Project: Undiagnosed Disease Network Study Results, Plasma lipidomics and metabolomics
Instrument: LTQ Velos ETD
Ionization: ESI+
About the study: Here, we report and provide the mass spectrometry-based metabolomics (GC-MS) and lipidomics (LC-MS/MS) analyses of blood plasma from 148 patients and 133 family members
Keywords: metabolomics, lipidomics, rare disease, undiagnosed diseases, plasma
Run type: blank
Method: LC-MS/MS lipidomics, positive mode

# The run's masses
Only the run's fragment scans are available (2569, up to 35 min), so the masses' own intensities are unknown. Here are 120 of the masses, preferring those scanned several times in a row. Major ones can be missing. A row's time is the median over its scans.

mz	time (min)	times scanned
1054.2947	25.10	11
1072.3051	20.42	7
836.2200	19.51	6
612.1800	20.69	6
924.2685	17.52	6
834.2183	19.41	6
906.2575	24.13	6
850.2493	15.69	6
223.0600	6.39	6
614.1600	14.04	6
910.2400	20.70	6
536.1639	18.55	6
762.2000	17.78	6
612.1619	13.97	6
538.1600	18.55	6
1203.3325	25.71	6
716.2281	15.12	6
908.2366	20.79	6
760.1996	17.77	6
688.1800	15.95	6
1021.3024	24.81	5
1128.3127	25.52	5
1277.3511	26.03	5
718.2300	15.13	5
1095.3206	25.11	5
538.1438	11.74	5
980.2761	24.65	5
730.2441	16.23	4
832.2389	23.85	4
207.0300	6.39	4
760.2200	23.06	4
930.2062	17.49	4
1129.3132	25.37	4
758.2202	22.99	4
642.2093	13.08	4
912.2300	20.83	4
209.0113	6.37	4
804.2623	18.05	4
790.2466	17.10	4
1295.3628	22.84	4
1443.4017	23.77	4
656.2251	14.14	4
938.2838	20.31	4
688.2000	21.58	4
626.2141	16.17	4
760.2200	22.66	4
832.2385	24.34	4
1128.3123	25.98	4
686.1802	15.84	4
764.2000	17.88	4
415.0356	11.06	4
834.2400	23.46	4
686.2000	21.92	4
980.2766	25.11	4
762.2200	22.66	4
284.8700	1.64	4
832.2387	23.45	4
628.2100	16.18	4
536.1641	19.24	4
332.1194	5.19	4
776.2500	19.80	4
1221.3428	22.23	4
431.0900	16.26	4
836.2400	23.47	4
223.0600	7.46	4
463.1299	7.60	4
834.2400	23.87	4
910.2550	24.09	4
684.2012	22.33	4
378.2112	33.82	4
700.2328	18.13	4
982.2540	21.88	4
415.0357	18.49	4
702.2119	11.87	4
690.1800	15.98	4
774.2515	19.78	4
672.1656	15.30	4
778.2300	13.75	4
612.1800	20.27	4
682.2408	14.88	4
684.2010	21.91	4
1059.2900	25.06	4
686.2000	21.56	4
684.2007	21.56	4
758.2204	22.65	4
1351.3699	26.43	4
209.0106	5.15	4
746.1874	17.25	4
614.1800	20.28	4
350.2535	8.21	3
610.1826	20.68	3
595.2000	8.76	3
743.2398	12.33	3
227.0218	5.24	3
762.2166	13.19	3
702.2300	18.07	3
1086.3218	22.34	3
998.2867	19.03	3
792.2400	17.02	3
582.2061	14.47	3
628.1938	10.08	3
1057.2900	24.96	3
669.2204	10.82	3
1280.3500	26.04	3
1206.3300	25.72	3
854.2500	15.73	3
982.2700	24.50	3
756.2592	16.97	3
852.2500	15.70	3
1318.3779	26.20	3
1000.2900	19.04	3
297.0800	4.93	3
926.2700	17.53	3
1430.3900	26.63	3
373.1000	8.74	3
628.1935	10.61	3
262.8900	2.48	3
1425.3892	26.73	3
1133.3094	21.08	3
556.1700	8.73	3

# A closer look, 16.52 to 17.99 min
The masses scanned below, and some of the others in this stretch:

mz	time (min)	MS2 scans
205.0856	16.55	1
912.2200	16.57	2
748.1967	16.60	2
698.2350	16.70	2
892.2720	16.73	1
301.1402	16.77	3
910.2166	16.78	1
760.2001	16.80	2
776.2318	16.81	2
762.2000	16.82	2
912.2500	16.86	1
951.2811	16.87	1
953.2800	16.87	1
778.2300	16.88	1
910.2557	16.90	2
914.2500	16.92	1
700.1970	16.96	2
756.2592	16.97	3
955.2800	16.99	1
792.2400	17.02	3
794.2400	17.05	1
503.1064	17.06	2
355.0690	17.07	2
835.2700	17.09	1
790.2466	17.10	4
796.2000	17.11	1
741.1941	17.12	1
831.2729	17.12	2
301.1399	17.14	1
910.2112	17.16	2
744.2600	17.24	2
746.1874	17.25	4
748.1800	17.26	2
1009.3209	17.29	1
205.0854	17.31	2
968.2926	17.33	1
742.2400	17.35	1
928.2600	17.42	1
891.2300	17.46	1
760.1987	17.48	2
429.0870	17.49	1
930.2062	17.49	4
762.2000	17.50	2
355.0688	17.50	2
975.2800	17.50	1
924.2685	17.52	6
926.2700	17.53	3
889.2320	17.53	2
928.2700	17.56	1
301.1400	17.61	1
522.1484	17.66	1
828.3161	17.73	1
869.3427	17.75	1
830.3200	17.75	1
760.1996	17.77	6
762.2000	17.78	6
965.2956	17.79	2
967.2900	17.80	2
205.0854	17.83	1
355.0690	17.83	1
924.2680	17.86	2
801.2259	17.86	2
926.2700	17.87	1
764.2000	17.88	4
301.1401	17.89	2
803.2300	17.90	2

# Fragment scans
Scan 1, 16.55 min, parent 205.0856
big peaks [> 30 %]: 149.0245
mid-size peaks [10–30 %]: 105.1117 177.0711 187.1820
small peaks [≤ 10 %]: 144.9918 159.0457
Ion C12H13O3+, likely [M+H]+ of C12H12O3; structure open.
Peak formulas, by exact mass:
149.0245 C8H5O3+ (loss of C4H8)

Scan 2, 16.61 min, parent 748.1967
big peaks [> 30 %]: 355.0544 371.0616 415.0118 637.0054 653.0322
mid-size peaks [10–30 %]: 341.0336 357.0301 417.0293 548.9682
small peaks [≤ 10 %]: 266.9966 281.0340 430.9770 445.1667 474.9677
Reads as siloxane background ion. This scan alone may not settle the call.

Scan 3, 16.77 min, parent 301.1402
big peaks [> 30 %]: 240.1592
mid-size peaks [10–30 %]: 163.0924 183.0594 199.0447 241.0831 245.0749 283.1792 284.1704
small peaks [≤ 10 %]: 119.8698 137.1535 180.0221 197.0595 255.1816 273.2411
Composition C16H22NaO4+; not identified further. This ion alone may not settle the call.

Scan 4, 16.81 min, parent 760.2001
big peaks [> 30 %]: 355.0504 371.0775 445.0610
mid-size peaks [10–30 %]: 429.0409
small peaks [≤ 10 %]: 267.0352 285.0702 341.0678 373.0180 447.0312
Reads as siloxane background ion. This scan alone may not settle the call.

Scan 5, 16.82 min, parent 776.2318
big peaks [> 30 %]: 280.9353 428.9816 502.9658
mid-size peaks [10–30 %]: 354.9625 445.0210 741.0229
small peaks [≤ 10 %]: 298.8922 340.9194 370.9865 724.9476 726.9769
Reads as siloxane background ion. This scan alone may not settle the call.

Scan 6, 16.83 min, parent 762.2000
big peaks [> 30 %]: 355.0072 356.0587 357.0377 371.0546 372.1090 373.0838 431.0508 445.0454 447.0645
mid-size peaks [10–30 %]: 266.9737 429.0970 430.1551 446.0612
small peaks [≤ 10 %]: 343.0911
Reads as siloxane background ion. This scan alone may not settle the call.

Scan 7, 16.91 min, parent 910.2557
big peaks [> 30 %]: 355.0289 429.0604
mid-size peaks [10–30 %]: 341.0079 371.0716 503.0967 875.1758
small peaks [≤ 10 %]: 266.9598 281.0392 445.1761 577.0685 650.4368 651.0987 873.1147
Reads as siloxane background ion. This scan alone may not settle the call.

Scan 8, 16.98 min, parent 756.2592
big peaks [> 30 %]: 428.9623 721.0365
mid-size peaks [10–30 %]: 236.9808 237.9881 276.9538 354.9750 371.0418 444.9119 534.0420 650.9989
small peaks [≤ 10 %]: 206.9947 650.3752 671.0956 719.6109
Reads as siloxane background ion. This scan alone may not settle the call.

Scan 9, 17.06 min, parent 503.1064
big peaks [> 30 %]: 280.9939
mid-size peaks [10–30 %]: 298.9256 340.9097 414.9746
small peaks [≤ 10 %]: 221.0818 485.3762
Reads as siloxane background ion. This scan alone may not settle the call.

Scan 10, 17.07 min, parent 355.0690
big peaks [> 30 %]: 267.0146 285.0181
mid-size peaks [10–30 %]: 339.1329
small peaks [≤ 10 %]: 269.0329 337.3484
Reads as siloxane background ion. This scan alone may not settle the call.

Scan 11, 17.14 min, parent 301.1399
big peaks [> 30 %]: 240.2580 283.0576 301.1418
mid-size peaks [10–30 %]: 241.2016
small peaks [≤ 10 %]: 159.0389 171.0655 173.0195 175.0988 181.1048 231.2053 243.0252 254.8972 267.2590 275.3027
Composition C16H22NaO4+; not identified further. This ion alone may not settle the call.

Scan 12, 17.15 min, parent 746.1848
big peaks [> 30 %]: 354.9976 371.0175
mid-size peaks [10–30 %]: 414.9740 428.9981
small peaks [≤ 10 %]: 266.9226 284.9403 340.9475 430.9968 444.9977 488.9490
Reads as siloxane background ion. This scan alone may not settle the call.

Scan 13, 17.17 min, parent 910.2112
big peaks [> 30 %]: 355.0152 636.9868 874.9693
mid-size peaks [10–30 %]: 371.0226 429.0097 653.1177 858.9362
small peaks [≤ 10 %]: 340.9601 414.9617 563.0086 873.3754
Reads as siloxane background ion. This scan alone may not settle the call.

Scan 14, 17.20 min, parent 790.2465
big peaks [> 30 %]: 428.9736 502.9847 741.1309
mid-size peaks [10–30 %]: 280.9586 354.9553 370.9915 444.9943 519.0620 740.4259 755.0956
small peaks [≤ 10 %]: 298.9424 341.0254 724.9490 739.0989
Reads as siloxane background ion. This scan alone may not settle the call.

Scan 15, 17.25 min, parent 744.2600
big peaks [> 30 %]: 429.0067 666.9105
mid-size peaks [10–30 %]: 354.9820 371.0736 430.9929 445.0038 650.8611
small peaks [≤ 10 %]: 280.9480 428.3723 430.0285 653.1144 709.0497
Reads as siloxane background ion. This scan alone may not settle the call.

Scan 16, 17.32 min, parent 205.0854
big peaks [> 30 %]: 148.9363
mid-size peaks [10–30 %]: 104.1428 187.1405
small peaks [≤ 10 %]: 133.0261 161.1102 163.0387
Tentative composition C12H13O3+. This scan alone may not settle the call. Much of the strong signal is not assigned to this ion.

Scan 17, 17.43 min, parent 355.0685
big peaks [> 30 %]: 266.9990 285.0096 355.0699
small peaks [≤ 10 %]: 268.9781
Reads as siloxane background ion.

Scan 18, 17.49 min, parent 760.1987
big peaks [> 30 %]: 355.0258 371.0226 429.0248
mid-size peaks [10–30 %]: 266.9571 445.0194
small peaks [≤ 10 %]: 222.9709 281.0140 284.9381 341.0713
Reads as siloxane background ion. This scan alone may not settle the call.

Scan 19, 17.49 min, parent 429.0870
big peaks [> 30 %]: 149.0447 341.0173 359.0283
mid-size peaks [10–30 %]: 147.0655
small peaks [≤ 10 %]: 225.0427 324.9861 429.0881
Reads as siloxane background ion.

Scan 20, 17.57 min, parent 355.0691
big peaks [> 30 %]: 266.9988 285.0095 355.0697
Reads as siloxane background ion.

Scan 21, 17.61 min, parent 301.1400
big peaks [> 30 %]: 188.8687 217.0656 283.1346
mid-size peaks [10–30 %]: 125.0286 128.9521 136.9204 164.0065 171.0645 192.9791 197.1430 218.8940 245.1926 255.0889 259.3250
Composition C16H22NaO4+; not identified further. This ion alone may not settle the call.

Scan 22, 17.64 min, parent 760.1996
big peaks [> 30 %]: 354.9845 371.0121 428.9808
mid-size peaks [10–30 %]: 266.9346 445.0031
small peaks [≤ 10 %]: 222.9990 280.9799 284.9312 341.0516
Reads as siloxane background ion. This scan alone may not settle the call.

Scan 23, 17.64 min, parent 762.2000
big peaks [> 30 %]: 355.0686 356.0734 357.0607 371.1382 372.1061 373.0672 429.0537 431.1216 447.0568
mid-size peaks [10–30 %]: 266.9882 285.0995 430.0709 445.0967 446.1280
Reads as siloxane background ion. This scan alone may not settle the call.

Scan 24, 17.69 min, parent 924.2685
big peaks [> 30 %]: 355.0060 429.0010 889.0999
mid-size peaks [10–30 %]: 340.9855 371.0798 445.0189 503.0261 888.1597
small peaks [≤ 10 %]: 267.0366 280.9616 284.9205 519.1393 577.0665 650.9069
Reads as siloxane background ion. This scan alone may not settle the call.

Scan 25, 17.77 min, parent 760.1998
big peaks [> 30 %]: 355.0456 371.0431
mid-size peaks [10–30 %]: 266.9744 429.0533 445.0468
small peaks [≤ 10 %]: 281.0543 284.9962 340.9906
Reads as siloxane background ion. This scan alone may not settle the call.

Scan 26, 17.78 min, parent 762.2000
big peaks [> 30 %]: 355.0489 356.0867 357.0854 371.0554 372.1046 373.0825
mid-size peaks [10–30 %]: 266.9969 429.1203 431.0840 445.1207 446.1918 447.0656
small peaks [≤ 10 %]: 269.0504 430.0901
Reads as siloxane background ion. This scan alone may not settle the call.

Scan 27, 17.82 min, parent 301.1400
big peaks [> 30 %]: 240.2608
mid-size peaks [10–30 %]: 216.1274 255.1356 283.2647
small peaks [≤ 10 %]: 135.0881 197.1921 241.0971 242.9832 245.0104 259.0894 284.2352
Tentative composition C16H22NaO4+. This scan alone may not settle the call.

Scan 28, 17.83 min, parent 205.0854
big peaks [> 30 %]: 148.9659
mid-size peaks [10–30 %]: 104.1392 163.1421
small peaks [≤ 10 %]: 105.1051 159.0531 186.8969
Tentative composition C12H13O3+. This scan alone may not settle the call. Much of the strong signal is not assigned to this ion.

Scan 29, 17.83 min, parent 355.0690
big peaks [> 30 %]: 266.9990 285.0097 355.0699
Reads as siloxane background ion.

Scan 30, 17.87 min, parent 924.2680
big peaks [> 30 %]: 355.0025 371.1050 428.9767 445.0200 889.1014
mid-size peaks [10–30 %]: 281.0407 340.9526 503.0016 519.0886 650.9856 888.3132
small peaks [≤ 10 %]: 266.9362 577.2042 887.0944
Reads as siloxane background ion. This scan alone may not settle the call.

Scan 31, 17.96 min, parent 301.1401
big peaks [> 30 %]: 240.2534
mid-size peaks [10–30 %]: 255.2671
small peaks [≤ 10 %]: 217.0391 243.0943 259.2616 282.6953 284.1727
Tentative composition C16H22NaO4+. This scan alone may not settle the call.

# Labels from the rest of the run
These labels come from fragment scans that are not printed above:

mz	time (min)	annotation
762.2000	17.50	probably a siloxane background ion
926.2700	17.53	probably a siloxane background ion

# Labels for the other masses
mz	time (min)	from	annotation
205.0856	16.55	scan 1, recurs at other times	probably C12H12O3 [M+H]+ (perhaps background, or a peak's tail)
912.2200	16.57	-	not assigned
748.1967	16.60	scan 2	probably a siloxane background ion
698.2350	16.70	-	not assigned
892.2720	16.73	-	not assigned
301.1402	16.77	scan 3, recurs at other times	probably C16H22NaO4+ (perhaps background, or a peak's tail)
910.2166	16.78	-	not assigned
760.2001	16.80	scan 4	probably a siloxane background ion
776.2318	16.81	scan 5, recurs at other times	probably a siloxane background ion (perhaps background, or a peak's tail)
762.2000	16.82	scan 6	probably a siloxane background ion
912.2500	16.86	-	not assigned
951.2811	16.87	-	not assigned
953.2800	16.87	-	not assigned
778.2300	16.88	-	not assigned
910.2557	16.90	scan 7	probably a siloxane background ion
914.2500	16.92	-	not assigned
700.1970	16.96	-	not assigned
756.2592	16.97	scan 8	probably a siloxane background ion
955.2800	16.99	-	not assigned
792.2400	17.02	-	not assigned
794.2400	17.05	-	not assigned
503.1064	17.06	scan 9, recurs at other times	probably a siloxane background ion (perhaps background, or a peak's tail)
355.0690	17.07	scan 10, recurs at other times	probably a siloxane background ion (perhaps background, or a peak's tail)
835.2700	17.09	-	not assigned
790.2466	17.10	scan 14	probably a siloxane background ion
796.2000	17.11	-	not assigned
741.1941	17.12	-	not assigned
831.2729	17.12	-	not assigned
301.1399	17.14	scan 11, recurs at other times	probably C16H22NaO4+ (perhaps background, or a peak's tail)
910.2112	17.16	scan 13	probably a siloxane background ion
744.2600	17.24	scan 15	probably a siloxane background ion
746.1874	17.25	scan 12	probably a siloxane background ion
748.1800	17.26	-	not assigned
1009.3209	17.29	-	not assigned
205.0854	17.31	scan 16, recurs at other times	tentatively C12H13O3+ (the spectrum may be mixed) (perhaps background, or a peak's tail)
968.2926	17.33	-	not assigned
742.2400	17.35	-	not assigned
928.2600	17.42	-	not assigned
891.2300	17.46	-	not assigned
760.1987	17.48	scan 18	probably a siloxane background ion
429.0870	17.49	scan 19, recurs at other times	probably a siloxane background ion (perhaps background, or a peak's tail)
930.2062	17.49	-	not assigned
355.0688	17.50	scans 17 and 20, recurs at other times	probably a siloxane background ion (perhaps background, or a peak's tail)
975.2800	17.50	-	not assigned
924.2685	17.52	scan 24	probably a siloxane background ion
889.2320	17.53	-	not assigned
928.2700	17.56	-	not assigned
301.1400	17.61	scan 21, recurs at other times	probably C16H22NaO4+ (perhaps background, or a peak's tail)
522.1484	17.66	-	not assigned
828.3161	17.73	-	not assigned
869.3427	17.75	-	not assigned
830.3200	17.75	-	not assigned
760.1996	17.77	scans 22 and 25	probably a siloxane background ion
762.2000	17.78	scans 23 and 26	probably a siloxane background ion
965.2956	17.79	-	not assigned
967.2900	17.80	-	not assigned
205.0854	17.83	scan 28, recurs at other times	tentatively C12H13O3+ (the spectrum may be mixed) (perhaps background, or a peak's tail)
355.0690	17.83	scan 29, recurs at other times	probably a siloxane background ion (perhaps background, or a peak's tail)
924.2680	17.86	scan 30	probably a siloxane background ion
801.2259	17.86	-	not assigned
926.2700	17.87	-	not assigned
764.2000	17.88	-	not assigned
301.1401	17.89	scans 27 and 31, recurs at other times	tentatively C16H22NaO4+ (perhaps background, or a peak's tail)
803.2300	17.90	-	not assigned